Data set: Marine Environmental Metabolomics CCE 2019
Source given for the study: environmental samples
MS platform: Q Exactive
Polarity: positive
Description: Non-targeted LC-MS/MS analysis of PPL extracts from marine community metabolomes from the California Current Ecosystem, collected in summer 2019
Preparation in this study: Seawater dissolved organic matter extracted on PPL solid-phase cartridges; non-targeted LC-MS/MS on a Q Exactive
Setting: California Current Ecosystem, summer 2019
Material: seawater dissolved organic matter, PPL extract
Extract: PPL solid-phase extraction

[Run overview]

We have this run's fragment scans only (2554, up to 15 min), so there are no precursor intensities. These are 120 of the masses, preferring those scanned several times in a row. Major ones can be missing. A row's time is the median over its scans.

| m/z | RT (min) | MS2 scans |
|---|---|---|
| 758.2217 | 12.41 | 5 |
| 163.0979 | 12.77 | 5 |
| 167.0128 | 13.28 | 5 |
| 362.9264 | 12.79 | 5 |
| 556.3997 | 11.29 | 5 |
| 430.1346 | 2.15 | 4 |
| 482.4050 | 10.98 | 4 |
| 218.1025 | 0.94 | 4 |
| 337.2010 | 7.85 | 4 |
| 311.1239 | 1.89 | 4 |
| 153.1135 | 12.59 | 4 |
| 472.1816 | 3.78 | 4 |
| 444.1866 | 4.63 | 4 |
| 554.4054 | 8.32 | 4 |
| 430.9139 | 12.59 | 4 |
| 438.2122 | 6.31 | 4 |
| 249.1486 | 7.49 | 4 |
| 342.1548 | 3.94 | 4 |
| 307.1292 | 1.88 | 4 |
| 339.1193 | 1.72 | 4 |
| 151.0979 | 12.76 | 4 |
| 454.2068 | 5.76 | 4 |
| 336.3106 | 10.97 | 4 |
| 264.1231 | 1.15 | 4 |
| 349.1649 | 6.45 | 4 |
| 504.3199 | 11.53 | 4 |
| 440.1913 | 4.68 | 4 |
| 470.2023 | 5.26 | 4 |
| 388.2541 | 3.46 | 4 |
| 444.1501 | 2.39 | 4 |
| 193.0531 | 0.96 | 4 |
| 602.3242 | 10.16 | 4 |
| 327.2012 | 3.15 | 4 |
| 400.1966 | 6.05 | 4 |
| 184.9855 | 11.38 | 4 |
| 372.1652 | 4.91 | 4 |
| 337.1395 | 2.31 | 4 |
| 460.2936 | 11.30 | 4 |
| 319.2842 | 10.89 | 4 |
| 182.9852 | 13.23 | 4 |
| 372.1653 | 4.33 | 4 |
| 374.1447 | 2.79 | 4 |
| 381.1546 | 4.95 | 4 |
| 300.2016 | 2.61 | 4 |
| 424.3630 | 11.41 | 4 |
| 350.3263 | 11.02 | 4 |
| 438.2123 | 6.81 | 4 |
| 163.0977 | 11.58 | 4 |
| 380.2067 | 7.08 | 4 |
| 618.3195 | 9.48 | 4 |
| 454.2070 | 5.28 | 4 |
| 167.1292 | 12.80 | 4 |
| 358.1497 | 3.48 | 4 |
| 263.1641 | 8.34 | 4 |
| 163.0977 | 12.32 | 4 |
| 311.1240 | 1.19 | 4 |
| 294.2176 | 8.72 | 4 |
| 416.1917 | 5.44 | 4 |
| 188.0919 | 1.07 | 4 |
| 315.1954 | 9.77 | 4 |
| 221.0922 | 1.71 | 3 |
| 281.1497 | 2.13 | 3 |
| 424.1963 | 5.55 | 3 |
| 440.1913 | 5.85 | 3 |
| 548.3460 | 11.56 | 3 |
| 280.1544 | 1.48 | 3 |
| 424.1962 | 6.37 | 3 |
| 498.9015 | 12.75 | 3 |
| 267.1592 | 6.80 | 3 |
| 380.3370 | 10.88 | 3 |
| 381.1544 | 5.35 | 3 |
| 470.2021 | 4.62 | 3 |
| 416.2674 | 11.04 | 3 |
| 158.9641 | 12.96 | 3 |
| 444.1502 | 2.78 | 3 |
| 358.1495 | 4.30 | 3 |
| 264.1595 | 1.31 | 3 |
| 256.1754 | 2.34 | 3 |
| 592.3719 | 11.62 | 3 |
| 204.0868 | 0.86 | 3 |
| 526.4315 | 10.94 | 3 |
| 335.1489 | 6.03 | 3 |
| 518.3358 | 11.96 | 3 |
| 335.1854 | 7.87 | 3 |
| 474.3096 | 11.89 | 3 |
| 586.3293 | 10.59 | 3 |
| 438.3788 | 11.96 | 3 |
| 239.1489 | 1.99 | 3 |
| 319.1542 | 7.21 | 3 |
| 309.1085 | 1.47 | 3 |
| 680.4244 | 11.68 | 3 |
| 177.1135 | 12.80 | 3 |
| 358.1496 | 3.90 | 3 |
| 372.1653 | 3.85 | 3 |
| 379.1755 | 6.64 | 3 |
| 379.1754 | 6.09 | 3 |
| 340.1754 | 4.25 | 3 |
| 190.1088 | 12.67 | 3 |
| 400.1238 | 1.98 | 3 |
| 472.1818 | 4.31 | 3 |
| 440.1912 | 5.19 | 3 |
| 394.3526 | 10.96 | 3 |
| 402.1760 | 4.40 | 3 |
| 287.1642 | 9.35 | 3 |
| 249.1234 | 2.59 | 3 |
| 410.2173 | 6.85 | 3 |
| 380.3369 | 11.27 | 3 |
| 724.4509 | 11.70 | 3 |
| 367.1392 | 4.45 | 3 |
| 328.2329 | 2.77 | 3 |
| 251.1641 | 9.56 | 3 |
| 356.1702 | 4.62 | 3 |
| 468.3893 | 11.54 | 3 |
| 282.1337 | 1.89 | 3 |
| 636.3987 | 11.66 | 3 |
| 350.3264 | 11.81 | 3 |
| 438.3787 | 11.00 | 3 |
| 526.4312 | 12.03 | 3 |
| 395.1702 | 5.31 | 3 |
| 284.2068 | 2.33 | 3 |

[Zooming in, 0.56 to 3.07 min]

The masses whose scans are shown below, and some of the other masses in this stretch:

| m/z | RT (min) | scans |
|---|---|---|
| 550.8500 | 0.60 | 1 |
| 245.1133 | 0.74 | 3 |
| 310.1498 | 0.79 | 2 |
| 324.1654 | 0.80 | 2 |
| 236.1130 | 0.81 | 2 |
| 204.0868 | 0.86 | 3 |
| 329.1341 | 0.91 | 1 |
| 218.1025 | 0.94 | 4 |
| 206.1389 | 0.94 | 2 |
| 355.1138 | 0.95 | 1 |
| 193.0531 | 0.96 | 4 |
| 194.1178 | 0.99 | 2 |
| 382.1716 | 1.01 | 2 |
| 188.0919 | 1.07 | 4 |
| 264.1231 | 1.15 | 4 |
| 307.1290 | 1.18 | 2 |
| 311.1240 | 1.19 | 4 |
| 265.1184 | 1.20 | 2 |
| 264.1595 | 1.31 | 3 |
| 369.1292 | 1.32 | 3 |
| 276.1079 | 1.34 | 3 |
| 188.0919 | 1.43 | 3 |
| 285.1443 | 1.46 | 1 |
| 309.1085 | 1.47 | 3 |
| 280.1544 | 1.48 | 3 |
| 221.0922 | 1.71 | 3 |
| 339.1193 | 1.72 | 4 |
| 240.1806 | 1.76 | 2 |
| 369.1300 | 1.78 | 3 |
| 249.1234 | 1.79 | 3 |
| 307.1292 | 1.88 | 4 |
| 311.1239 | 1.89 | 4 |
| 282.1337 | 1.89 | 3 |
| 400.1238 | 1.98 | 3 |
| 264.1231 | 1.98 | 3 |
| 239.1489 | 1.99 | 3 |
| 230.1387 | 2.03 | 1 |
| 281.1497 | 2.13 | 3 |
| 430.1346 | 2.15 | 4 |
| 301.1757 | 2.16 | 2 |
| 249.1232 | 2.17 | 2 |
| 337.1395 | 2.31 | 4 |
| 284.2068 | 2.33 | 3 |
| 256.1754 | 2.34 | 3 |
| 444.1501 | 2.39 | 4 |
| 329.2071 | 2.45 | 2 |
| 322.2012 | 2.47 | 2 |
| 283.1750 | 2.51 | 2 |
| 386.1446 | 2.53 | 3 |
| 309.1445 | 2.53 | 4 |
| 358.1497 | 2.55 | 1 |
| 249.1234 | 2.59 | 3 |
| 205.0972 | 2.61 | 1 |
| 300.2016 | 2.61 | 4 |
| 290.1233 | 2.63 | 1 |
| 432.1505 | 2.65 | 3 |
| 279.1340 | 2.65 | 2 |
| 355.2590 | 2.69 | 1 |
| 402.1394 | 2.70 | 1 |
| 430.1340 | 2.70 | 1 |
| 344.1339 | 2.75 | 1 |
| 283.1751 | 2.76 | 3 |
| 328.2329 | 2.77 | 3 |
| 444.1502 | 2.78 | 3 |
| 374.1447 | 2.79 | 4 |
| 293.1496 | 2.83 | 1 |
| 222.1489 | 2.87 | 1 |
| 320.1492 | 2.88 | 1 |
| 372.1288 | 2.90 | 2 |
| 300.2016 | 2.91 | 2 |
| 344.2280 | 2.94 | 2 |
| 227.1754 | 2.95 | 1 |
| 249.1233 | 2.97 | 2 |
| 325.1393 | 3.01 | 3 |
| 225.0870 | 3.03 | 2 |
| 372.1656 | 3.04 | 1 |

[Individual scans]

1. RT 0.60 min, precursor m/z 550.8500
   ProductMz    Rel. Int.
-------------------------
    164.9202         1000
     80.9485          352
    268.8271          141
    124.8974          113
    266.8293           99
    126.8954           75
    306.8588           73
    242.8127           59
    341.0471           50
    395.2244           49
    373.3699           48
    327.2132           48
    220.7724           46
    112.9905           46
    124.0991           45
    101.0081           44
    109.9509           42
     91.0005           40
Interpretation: Reads as inorganic or metal-containing ion. Confidence 0.65.

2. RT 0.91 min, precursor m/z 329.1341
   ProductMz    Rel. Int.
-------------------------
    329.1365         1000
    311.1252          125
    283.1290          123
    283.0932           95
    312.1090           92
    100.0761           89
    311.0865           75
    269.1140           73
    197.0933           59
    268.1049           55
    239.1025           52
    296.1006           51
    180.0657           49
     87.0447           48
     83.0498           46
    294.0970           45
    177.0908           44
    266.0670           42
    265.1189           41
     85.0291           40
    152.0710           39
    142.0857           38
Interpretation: Likely formula C14H20N2O7 ([M+H]+, ion C14H21N2O7+). Confidence 0.83.
Peak assignments:
  m/z 329.1365 C14H21N2O7+ (precursor)
  m/z 312.1090 C14H18NO7+ (loss of NH3)
  m/z 311.1252 C14H19N2O6+ (loss of H2O)
  m/z 296.1006 C13H16N2O6+•
  m/z 283.1290 C13H19N2O5+ (loss of CH2O2)
  m/z 283.0932 C12H15N2O6+ (loss of C2H6O)
  m/z 269.1140 C12H17N2O5+ (loss of C2H4O2)
  m/z 266.0670 C12H12NO6+
  m/z 265.1189 C13H17N2O4+ (loss of CH2O2 + H2O)
  m/z 239.1025 C11H15N2O4+ (loss of C3H6O3)
  m/z 197.0933 C9H13N2O3+
  m/z 180.0657 C9H10NO3+
  m/z 177.0908 C11H13O2+
  m/z 152.0710 C8H10NO2+
  m/z 142.0857 C7H12NO2+
  m/z 100.0761 C5H10NO+
  m/z 87.0447 C4H7O2+
  m/z 85.0291 C4H5O2+
  m/z 83.0498 C5H7O+

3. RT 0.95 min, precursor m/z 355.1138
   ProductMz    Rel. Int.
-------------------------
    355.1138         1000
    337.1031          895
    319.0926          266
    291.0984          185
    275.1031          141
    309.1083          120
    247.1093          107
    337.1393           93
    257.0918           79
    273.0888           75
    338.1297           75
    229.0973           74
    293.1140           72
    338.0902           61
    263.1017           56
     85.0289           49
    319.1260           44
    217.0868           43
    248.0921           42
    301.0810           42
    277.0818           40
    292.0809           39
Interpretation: Likely formula C15H18N2O8 ([M+H]+, ion C15H19N2O8+). Confidence 0.86.
Chance of each structure for C15H18N2O8 [M+H]+:
  O=C(O)CCCC(NC=CC1=CC(C(=O)O)=NC(C(=O)O)C1)C(=O)O (in silico) (8%)
  Nc1c(CC(=O)O)c(N)c(CC(=O)O)c(CC(=O)O)c1CCC(=O)O (4%)
  Nc1c(CCC(=O)O)c(CC(=O)O)c(N)c(CC(=O)O)c1CC(=O)O (3%)
  none of these (85%)
Peak assignments:
  m/z 355.1138 C15H19N2O8+ (precursor)
  m/z 337.1031 C15H17N2O7+ (loss of H2O)
  m/z 319.0926 C15H15N2O6+ (loss of 2 H2O)
  m/z 309.1083 C14H17N2O6+ (loss of CH2O2)
  m/z 293.1140 C14H17N2O5+ (loss of CH2O3)
  m/z 291.0984 C14H15N2O5+ (loss of CH2O2 + H2O)
  m/z 277.0818 C13H13N2O5+ (loss of C2H6O3)
  m/z 275.1031 C14H15N2O4+ (loss of CH4O4)
  m/z 257.0918 C14H13N2O3+
  m/z 248.0921 C13H14NO4+
  m/z 247.1093 C13H15N2O3+
  m/z 229.0973 C13H13N2O2+
  m/z 217.0868 C13H13O3+
  m/z 85.0289 C4H5O2+

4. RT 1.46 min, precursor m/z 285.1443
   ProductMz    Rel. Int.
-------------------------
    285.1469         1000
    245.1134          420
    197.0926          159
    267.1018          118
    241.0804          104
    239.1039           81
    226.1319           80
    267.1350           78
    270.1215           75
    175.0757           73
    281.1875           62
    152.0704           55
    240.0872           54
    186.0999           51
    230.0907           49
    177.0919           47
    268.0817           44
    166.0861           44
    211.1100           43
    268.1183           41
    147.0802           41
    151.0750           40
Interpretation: Tentative composition C13H21N2O5+. Confidence 0.65.
Peak assignments:
  m/z 285.1469 C13H21N2O5+ (precursor)
  m/z 270.1215 C12H18N2O5+•
  m/z 268.1183 C13H18NO5+ (loss of NH3)
  m/z 267.1350 C13H19N2O4+ (loss of H2O)
  m/z 245.1134 C10H17N2O5+ (loss of C3H4)
  m/z 240.0872 C11H14NO5+ (loss of C2H7N)
  m/z 239.1039 C11H15N2O4+ (loss of C2H6O)
  m/z 230.0907 C9H14N2O5+•
  m/z 226.1319 C11H18N2O3+•
  m/z 197.0926 C9H13N2O3+ (loss of C4H8O2)
  m/z 177.0919 C11H13O2+
  m/z 175.0757 C11H11O2+
  m/z 166.0861 C9H12NO2+
  m/z 152.0704 C8H10NO2+
  m/z 151.0750 C9H11O2+
  m/z 147.0802 C10H11O+

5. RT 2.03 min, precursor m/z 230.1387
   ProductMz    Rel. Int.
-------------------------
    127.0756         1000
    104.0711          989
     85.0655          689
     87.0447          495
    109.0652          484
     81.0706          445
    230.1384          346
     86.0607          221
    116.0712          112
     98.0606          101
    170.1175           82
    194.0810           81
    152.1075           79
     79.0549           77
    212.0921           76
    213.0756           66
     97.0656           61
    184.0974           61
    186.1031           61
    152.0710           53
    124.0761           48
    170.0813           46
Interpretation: Likely formula C11H19NO4 ([M+H]+, ion C11H20NO4+). Confidence 0.97.
Peak assignments:
  m/z 230.1384 C11H20NO4+ (precursor)
  m/z 184.0974 C9H14NO3+ (loss of C2H6O)
  m/z 170.1175 C9H16NO2+ (loss of C2H4O2)
  m/z 170.0813 C8H12NO3+ (loss of C3H8O)
  m/z 152.1075 C9H14NO+ (loss of C2H6O3)
  m/z 152.0710 C8H10NO2+
  m/z 127.0756 C7H11O2+
  m/z 124.0761 C7H10NO+
  m/z 116.0712 C5H10NO2+
  m/z 109.0652 C7H9O+
  m/z 104.0711 C4H10NO2+
  m/z 98.0606 C5H8NO+
  m/z 97.0656 C6H9O+
  m/z 87.0447 C4H7O2+
  m/z 86.0607 C4H8NO+
  m/z 85.0655 C5H9O+
  m/z 81.0706 C6H9+
  m/z 79.0549 C6H7+

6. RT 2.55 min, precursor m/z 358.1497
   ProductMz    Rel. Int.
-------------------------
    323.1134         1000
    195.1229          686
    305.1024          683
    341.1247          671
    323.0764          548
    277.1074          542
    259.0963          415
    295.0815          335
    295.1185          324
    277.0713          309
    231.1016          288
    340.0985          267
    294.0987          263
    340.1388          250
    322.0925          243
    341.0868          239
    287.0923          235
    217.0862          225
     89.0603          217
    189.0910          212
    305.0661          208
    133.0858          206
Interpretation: The ion is C16H24NO8+. Confidence 1.00.
Peak assignments:
  m/z 341.1247 C16H21O8+ (loss of NH3)
  m/z 323.1134 C16H19O7+ (loss of H2O + NH3)
  m/z 305.1024 C16H17O6+ (loss of 2 H2O + NH3)
  m/z 295.1185 C15H19O6+ (loss of CH5NO2)
  m/z 295.0815 C14H15O7+
  m/z 294.0987 C14H16NO6+
  m/z 287.0923 C16H15O5+
  m/z 277.1074 C15H17O5+
  m/z 277.0713 C14H13O6+
  m/z 259.0963 C15H15O4+
  m/z 231.1016 C14H15O3+
  m/z 217.0862 C13H13O3+
  m/z 195.1229 C8H19O5+
  m/z 189.0910 C12H13O2+
  m/z 89.0603 C4H9O2+

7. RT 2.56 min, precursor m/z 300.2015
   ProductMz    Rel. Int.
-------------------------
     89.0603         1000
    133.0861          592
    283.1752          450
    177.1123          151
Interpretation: Best structure, with high confidence: Hexaethylene glycol, OCCOCCOCCOCCOCCOCCO (C12H26O7, [M+NH4]+). Confidence 0.95.
Chance of each structure for C12H26O7 [M+NH4]+:
  Hexaethylene glycol, OCCOCCOCCOCCOCCOCCO (95%)
  none of these (5%)
Peak assignments:
  m/z 283.1752 C12H27O7+ (loss of NH3)
  m/z 89.0603 C4H9O2+

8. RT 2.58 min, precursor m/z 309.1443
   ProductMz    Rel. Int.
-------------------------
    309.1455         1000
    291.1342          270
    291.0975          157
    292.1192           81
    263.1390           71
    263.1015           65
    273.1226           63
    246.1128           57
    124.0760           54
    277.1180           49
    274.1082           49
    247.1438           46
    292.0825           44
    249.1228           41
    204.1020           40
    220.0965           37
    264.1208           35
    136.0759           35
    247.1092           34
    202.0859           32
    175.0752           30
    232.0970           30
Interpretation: The ion is C15H21N2O5+. Confidence 0.99.
Peak assignments:
  m/z 309.1455 C15H21N2O5+ (precursor)
  m/z 292.1192 C15H18NO5+ (loss of NH3)
  m/z 291.1342 C15H19N2O4+ (loss of H2O)
  m/z 274.1082 C15H16NO4+ (loss of H2O + NH3)
  m/z 263.1390 C14H19N2O3+ (loss of CH2O2)
  m/z 247.1092 C13H15N2O3+ (loss of C2H6O2)
  m/z 246.1128 C14H16NO3+ (loss of CH5NO2)
  m/z 232.0970 C13H14NO3+ (loss of C2H7NO2)
  m/z 220.0965 C12H14NO3+ (loss of C3H7NO2)
  m/z 204.1020 C12H14NO2+
  m/z 202.0859 C12H12NO2+
  m/z 175.0752 C11H11O2+
  m/z 136.0759 C8H10NO+
  m/z 124.0760 C7H10NO+

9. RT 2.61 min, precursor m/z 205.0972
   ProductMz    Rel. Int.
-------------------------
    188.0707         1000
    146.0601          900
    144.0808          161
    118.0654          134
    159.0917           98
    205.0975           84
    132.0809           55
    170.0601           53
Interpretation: Level 2: Tryptophan | C11H12N2O2 | [M+H]+ | NC(Cc1c[nH]c2ccccc12)C(=O)O The isomer O=C(O)CNCc1c[nH]c2ccccc12 fits about as well.
Peak assignments:
  m/z 205.0975 C11H13N2O2+ (precursor)
  m/z 188.0707 C11H10NO2+ (loss of NH3)
  m/z 170.0601 C11H8NO+ (loss of H2O + NH3)
  m/z 159.0917 C10H11N2+ (loss of CH2O2)
  m/z 146.0601 C9H8NO+ (loss of C2H5NO)
  m/z 144.0808 C10H10N+ (loss of CH3NO2)
  m/z 132.0809 C9H10N+ (loss of C2H3NO2)
  m/z 118.0654 C8H8N+ (loss of C3H5NO2)

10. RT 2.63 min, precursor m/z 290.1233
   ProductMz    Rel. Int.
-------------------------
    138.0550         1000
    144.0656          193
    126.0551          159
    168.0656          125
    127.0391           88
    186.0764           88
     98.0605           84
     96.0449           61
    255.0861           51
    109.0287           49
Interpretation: The ion is C12H20NO7+. Confidence 1.00. Likely class: Organooxygen compounds.
Peak assignments:
  m/z 255.0861 C12H15O6+ (loss of H2O + NH3)
  m/z 186.0764 C8H12NO4+
  m/z 168.0656 C8H10NO3+
  m/z 144.0656 C6H10NO3+
  m/z 138.0550 C7H8NO2+
  m/z 127.0391 C6H7O3+
  m/z 126.0551 C6H8NO2+
  m/z 109.0287 C6H5O2+
  m/z 98.0605 C5H8NO+
  m/z 96.0449 C5H6NO+

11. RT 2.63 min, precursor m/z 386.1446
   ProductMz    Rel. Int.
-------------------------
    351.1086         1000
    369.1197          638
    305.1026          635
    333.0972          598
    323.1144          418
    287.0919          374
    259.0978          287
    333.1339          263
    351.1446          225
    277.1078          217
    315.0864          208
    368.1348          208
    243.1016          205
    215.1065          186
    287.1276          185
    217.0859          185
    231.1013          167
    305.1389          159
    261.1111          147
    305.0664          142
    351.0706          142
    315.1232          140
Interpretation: The ion is C17H24NO9+. Confidence 1.00.
Peak assignments:
  m/z 369.1197 C17H21O9+ (loss of NH3)
  m/z 368.1348 C17H22NO8+ (loss of H2O)
  m/z 351.1086 C17H19O8+ (loss of H2O + NH3)
  m/z 333.0972 C17H17O7+ (loss of 2 H2O + NH3)
  m/z 323.1144 C16H19O7+ (loss of CH5NO2)
  m/z 315.0864 C17H15O6+
  m/z 305.1026 C16H17O6+
  m/z 305.0664 C15H13O7+
  m/z 287.0919 C16H15O5+
  m/z 277.1078 C15H17O5+
  m/z 259.0978 C15H15O4+
  m/z 243.1016 C15H15O3+
  m/z 231.1013 C14H15O3+
  m/z 217.0859 C13H13O3+
  m/z 215.1065 C14H15O2+

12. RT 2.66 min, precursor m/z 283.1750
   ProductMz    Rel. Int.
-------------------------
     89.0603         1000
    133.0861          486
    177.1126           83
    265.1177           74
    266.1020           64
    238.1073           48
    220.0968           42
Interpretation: C12H26O7, [M+H]+: Hexaethylene glycol or an isomer (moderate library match). OCCOCCOCCOCCOCCOCCO. (Organic oxygen compounds / Organooxygen compounds).
Peak assignments:
  m/z 177.1126 C8H17O4+
  m/z 89.0603 C4H9O2+

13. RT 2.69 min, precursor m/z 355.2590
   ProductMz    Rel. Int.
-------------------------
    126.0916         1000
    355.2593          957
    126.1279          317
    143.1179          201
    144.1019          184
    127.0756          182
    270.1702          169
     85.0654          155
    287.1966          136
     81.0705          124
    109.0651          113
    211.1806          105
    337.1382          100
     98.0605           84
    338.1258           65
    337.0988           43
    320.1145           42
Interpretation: The ion is C19H35N2O4+. Confidence 0.98.
Peak assignments:
  m/z 355.2593 C19H35N2O4+ (precursor)
  m/z 287.1966 C14H27N2O4+ (loss of C5H8)
  m/z 270.1702 C14H24NO4+ (loss of C5H11N)
  m/z 211.1806 C12H23N2O+
  m/z 144.1019 C7H14NO2+
  m/z 143.1179 C7H15N2O+
  m/z 127.0756 C7H11O2+
  m/z 126.1279 C8H16N+
  m/z 126.0916 C7H12NO+
  m/z 109.0651 C7H9O+
  m/z 98.0605 C5H8NO+
  m/z 85.0654 C5H9O+
  m/z 81.0705 C6H9+

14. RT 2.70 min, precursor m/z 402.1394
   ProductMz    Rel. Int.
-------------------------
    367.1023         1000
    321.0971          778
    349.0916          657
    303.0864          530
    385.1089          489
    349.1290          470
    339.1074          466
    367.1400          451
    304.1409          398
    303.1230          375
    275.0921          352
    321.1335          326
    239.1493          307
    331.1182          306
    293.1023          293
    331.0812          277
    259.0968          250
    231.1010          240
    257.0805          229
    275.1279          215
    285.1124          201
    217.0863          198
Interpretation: The ion is C17H24NO10+. Confidence 0.99.
Peak assignments:
  m/z 367.1023 C17H19O9+ (loss of H2O + NH3)
  m/z 339.1074 C16H19O8+ (loss of CH5NO2)
  m/z 331.0812 C17H15O7+
  m/z 321.0971 C16H17O7+
  m/z 304.1409 C13H22NO7+ (loss of C4H2O3)
  m/z 303.0864 C16H15O6+
  m/z 293.1023 C15H17O6+
  m/z 275.1279 C16H19O4+
  m/z 275.0921 C15H15O5+
  m/z 259.0968 C15H15O4+
  m/z 217.0863 C13H13O3+

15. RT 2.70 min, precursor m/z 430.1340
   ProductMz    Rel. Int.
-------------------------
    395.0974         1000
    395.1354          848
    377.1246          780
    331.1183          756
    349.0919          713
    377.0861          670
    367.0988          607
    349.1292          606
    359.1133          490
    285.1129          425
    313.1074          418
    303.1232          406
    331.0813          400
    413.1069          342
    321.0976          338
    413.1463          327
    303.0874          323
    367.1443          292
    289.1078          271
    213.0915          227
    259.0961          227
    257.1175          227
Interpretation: Likely formula C18H20O11 ([M+NH4]+, ion C18H24NO11+). Confidence 0.96.
Peak assignments:
  m/z 395.0974 C18H19O10+ (loss of H2O + NH3)
  m/z 349.0919 C17H17O8+
  m/z 331.0813 C17H15O7+
  m/z 321.0976 C16H17O7+
  m/z 303.1232 C17H19O5+
  m/z 303.0874 C16H15O6+
  m/z 289.1078 C16H17O5+
  m/z 285.1129 C17H17O4+
  m/z 257.1175 C16H17O3+
  m/z 213.0915 C14H13O2+

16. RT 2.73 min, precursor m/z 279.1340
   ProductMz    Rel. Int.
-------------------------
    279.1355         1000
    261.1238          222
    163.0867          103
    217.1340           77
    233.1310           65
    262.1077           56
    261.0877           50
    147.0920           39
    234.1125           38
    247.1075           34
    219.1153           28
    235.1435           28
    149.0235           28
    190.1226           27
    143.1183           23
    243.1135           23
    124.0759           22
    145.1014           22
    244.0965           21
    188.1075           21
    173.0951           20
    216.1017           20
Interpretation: The ion is C14H19N2O4+. Confidence 0.95.
Peak assignments:
  m/z 279.1355 C14H19N2O4+ (precursor)
  m/z 262.1077 C14H16NO4+ (loss of NH3)
  m/z 261.1238 C14H17N2O3+ (loss of H2O)
  m/z 247.1075 C13H15N2O3+ (loss of CH4O)
  m/z 244.0965 C14H14NO3+ (loss of H2O + NH3)
  m/z 243.1135 C14H15N2O2+ (loss of 2 H2O)
  m/z 234.1125 C13H16NO3+ (loss of CH3NO)
  m/z 217.1340 C13H17N2O+ (loss of CH2O3)
  m/z 216.1017 C13H14NO2+ (loss of CH5NO2)
  m/z 190.1226 C12H16NO+ (loss of C2H3NO3)
  m/z 188.1075 C12H14NO+ (loss of C2H5NO3)
  m/z 163.0867 C9H11N2O+
  m/z 149.0235 C8H5O3+
  m/z 147.0920 C9H11N2+
  m/z 143.1183 C7H15N2O+
  m/z 124.0759 C7H10NO+

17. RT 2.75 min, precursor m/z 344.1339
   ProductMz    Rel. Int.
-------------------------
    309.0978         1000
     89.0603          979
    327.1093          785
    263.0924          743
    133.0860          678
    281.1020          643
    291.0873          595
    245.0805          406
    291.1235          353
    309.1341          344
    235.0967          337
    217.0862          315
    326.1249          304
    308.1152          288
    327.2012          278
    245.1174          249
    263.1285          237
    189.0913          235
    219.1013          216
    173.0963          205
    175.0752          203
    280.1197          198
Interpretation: The ion is C15H22NO8+. Confidence 1.00.
Peak assignments:
  m/z 327.1093 C15H19O8+ (loss of NH3)
  m/z 326.1249 C15H20NO7+ (loss of H2O)
  m/z 309.0978 C15H17O7+ (loss of H2O + NH3)
  m/z 291.0873 C15H15O6+ (loss of 2 H2O + NH3)
  m/z 281.1020 C14H17O6+ (loss of CH5NO2)
  m/z 280.1197 C14H18NO5+ (loss of CH2O2 + H2O)
  m/z 263.0924 C14H15O5+
  m/z 245.0805 C14H13O4+
  m/z 235.0967 C13H15O4+
  m/z 219.1013 C13H15O3+
  m/z 217.0862 C13H13O3+
  m/z 189.0913 C12H13O2+
  m/z 175.0752 C11H11O2+
  m/z 173.0963 C12H13O+
  m/z 89.0603 C4H9O2+

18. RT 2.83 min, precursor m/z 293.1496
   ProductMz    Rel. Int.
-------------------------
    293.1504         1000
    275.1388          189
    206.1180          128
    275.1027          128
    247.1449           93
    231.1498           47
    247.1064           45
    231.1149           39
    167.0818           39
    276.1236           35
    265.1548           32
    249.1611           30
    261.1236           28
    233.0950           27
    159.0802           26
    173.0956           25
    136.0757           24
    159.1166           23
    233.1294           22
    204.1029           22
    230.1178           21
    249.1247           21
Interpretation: The ion is C15H21N2O4+. Confidence 0.99.
Peak assignments:
  m/z 293.1504 C15H21N2O4+ (precursor)
  m/z 276.1236 C15H18NO4+ (loss of NH3)
  m/z 275.1388 C15H19N2O3+ (loss of H2O)
  m/z 265.1548 C14H21N2O3+ (loss of CO)
  m/z 261.1236 C14H17N2O3+ (loss of CH4O)
  m/z 249.1611 C14H21N2O2+ (loss of CO2)
  m/z 249.1247 C13H17N2O3+ (loss of C2H4O)
  m/z 247.1449 C14H19N2O2+ (loss of CH2O2)
  m/z 233.1294 C13H17N2O2+ (loss of C2H4O2)
  m/z 231.1498 C14H19N2O+ (loss of CH2O3)
  m/z 230.1178 C14H16NO2+ (loss of CH5NO2)
  m/z 206.1180 C12H16NO2+ (loss of C3H5NO2)
  m/z 204.1029 C12H14NO2+ (loss of C3H7NO2)
  m/z 173.0956 C12H13O+
  m/z 167.0818 C8H11N2O2+
  m/z 159.1166 C12H15+
  m/z 159.0802 C11H11O+
  m/z 136.0757 C8H10NO+

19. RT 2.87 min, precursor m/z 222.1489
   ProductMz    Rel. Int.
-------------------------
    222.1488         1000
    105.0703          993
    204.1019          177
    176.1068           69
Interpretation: The ion is C13H20NO2+. Confidence 1.00.
Peak assignments:
  m/z 222.1488 C13H20NO2+ (precursor)
  m/z 176.1068 C11H14NO+ (loss of C2H6O)
  m/z 105.0703 C8H9+

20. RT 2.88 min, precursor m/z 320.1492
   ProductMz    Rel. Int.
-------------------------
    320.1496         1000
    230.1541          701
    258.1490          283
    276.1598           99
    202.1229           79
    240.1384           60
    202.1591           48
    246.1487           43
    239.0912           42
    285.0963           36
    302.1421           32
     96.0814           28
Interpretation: Likely formula C17H21NO5 ([M+H]+, ion C17H22NO5+). Confidence 0.88.
Peak assignments:
  m/z 320.1496 C17H22NO5+ (precursor)
  m/z 276.1598 C16H22NO3+ (loss of CO2)
  m/z 258.1490 C16H20NO2+ (loss of CH2O3)
  m/z 246.1487 C15H20NO2+ (loss of C2H2O3)
  m/z 240.1384 C16H18NO+ (loss of CH4O4)
  m/z 239.0912 C12H15O5+ (loss of C5H7N)
  m/z 230.1541 C15H20NO+ (loss of C2H2O4)
  m/z 202.1591 C14H20N+
  m/z 202.1229 C13H16NO+
  m/z 96.0814 C6H10N+

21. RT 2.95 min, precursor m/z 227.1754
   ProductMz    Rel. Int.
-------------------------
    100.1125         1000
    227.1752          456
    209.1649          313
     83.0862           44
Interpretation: The ion is C12H23N2O2+. Confidence 1.00.
Peak assignments:
  m/z 227.1752 C12H23N2O2+ (precursor)
  m/z 209.1649 C12H21N2O+ (loss of H2O)
  m/z 100.1125 C6H14N+
  m/z 83.0862 C6H11+

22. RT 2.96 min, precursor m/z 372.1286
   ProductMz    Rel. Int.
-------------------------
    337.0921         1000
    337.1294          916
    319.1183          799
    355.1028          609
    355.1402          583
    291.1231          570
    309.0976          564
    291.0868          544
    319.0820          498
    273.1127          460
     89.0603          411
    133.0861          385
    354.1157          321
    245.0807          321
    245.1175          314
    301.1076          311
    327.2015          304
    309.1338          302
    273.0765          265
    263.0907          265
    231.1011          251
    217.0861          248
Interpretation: The ion is C16H22NO9+. Confidence 1.00.
Peak assignments:
  m/z 355.1028 C16H19O9+ (loss of NH3)
  m/z 337.0921 C16H17O8+ (loss of H2O + NH3)
  m/z 319.0820 C16H15O7+ (loss of 2 H2O + NH3)
  m/z 309.0976 C15H17O7+ (loss of CH5NO2)
  m/z 291.0868 C15H15O6+
  m/z 273.0765 C15H13O5+
  m/z 245.1175 C15H17O3+
  m/z 245.0807 C14H13O4+
  m/z 217.0861 C13H13O3+
  m/z 89.0603 C4H9O2+

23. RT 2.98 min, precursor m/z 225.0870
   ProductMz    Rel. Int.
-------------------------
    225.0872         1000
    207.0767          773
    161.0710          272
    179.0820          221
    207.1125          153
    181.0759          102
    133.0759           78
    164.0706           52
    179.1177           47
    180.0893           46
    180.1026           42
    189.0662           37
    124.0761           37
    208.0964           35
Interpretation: Likely formula C10H12N2O4 ([M+H]+, ion C10H13N2O4+). Confidence 0.93.
Peak assignments:
  m/z 225.0872 C10H13N2O4+ (precursor)
  m/z 207.0767 C10H11N2O3+ (loss of H2O)
  m/z 189.0662 C10H9N2O2+ (loss of 2 H2O)
  m/z 179.0820 C9H11N2O2+ (loss of CH2O2)
  m/z 164.0706 C9H10NO2+ (loss of CH3NO2)
  m/z 161.0710 C9H9N2O+ (loss of CH2O2 + H2O)
  m/z 133.0759 C8H9N2+ (loss of C2H4O4)
  m/z 124.0761 C7H10NO+

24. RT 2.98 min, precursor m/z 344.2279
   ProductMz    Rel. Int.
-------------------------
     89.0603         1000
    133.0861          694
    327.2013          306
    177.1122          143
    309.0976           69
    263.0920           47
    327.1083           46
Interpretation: [M+NH4]+ of C14H30O8: heptaethylene glycol, OCCOCCOCCOCCOCCOCCOCCO, or an isomer much like it. Confidence 0.90.
Chance of each structure for C14H30O8 [M+NH4]+:
  heptaethylene glycol, OCCOCCOCCOCCOCCOCCOCCO (15%)
  none of these (85%)
Peak assignments:
  m/z 327.2013 C14H31O8+ (loss of NH3)
  m/z 177.1122 C8H17O4+
  m/z 89.0603 C4H9O2+

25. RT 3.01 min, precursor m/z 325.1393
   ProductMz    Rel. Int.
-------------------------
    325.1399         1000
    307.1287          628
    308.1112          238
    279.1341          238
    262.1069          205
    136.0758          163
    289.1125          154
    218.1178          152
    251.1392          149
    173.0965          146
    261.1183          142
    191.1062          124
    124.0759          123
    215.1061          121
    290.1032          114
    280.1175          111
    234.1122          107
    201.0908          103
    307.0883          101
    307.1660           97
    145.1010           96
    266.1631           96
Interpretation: The ion is C15H21N2O6+. Confidence 0.99.
Peak assignments:
  m/z 325.1399 C15H21N2O6+ (precursor)
  m/z 307.1287 C15H19N2O5+ (loss of H2O)
  m/z 290.1032 C15H16NO5+ (loss of H2O + NH3)
  m/z 279.1341 C14H19N2O4+ (loss of CH2O2)
  m/z 251.1392 C13H19N2O3+ (loss of C2H2O3)
  m/z 234.1122 C13H16NO3+ (loss of C2H5NO3)
  m/z 218.1178 C13H16NO2+
  m/z 201.0908 C13H13O2+
  m/z 191.1062 C12H15O2+
  m/z 173.0965 C12H13O+
  m/z 136.0758 C8H10NO+
  m/z 124.0759 C7H10NO+

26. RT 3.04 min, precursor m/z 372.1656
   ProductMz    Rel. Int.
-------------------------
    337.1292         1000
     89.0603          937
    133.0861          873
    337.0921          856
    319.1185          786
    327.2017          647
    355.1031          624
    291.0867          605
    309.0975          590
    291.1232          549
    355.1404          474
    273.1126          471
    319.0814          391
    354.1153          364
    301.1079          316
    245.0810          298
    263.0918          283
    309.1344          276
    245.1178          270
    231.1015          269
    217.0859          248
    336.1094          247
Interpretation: The ion is C17H26NO8+. Confidence 1.00.
Peak assignments:
  m/z 355.1404 C17H23O8+ (loss of NH3)
  m/z 337.1292 C17H21O7+ (loss of H2O + NH3)
  m/z 319.1185 C17H19O6+ (loss of 2 H2O + NH3)
  m/z 309.1344 C16H21O6+ (loss of CH5NO2)
  m/z 309.0975 C15H17O7+
  m/z 301.1079 C17H17O5+
  m/z 291.1232 C16H19O5+
  m/z 291.0867 C15H15O6+
  m/z 273.1126 C16H17O4+
  m/z 263.0918 C14H15O5+
  m/z 245.1178 C15H17O3+
  m/z 245.0810 C14H13O4+
  m/z 231.1015 C14H15O3+
  m/z 89.0603 C4H9O2+

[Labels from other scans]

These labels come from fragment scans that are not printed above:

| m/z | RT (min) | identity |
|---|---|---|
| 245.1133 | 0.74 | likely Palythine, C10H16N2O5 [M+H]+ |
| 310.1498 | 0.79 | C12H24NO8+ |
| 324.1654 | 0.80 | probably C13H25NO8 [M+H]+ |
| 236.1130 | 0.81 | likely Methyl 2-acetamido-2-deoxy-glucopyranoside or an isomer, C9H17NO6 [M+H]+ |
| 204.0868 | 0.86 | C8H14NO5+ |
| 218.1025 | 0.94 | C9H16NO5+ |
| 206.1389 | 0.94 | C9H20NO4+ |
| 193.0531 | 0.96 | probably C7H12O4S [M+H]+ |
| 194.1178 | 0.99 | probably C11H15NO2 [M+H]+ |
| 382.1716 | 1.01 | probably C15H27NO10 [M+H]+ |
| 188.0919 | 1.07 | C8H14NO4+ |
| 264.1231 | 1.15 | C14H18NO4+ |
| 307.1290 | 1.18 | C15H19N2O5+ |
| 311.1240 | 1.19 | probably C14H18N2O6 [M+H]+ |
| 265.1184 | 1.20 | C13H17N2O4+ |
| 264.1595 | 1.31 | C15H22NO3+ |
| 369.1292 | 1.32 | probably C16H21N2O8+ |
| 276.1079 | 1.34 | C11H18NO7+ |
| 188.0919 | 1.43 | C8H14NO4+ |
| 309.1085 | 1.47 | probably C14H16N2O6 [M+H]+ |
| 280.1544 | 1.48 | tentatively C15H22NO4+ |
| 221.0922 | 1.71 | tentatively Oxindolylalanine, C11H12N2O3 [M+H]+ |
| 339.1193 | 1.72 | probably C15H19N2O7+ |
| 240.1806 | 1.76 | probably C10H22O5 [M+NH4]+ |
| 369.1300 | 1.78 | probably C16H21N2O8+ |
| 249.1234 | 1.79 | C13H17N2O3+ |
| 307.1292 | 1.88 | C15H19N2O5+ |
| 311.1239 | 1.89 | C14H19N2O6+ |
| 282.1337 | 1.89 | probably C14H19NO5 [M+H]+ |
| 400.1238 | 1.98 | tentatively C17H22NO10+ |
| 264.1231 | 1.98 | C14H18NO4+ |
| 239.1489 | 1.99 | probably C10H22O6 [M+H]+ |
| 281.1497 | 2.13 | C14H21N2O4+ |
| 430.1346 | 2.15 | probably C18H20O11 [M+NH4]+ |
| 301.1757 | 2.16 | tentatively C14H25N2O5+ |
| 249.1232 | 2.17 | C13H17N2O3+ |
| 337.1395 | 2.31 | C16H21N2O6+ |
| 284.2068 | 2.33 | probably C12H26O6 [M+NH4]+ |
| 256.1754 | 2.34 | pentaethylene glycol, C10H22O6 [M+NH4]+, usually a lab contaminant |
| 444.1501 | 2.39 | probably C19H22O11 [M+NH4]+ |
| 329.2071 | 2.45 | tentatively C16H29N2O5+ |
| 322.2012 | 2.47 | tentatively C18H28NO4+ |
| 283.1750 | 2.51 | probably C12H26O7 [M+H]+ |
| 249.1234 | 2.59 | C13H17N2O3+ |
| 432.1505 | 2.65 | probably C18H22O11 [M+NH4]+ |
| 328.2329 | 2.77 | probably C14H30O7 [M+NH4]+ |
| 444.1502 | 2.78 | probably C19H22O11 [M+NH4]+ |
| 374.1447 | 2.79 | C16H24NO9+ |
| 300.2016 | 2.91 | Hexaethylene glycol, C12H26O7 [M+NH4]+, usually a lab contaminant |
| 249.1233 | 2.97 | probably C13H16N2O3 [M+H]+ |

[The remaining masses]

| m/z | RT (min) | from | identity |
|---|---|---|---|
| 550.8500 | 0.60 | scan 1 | probably an inorganic or metal-containing ion |
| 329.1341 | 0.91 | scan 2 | probably C14H20N2O7 [M+H]+ |
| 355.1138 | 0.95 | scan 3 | probably C15H18N2O8 [M+H]+ |
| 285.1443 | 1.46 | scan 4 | tentatively C13H21N2O5+ |
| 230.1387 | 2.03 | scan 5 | probably C11H19NO4 [M+H]+ |
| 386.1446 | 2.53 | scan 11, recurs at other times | C17H24NO9+ (perhaps background, or a peak's tail) |
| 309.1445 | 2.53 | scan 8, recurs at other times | C15H21N2O5+ (perhaps background, or a peak's tail) |
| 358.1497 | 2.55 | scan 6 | C16H24NO8+ |
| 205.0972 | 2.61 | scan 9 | putatively Tryptophan or an isomer, C11H12N2O2 [M+H]+ |
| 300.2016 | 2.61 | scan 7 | Hexaethylene glycol, C12H26O7 [M+NH4]+, usually a lab contaminant |
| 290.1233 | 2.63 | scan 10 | C12H20NO7+ |
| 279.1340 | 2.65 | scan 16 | C14H19N2O4+ |
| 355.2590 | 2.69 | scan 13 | C19H35N2O4+ |
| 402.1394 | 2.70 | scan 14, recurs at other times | C17H24NO10+ (perhaps background, or a peak's tail) |
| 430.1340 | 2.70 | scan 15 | probably C18H20O11 [M+NH4]+ |
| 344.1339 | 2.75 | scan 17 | C15H22NO8+ |
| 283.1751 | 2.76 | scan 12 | tentatively Hexaethylene glycol or an isomer, C12H26O7 [M+H]+, usually a lab contaminant |
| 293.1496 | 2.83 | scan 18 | C15H21N2O4+ |
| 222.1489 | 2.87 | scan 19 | C13H20NO2+ |
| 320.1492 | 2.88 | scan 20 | probably C17H21NO5 [M+H]+ |
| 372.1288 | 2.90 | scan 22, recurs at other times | C16H22NO9+ (perhaps background, or a peak's tail) |
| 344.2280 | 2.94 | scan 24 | heptaethylene glycol or an isomer, C14H30O8 [M+NH4]+, usually a lab contaminant |
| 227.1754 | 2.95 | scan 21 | C12H23N2O2+ |
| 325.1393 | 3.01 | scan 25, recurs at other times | C15H21N2O6+ (perhaps background, or a peak's tail) |
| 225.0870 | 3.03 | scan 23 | probably C10H12N2O4 [M+H]+ |
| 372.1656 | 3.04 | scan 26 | C17H26NO8+ |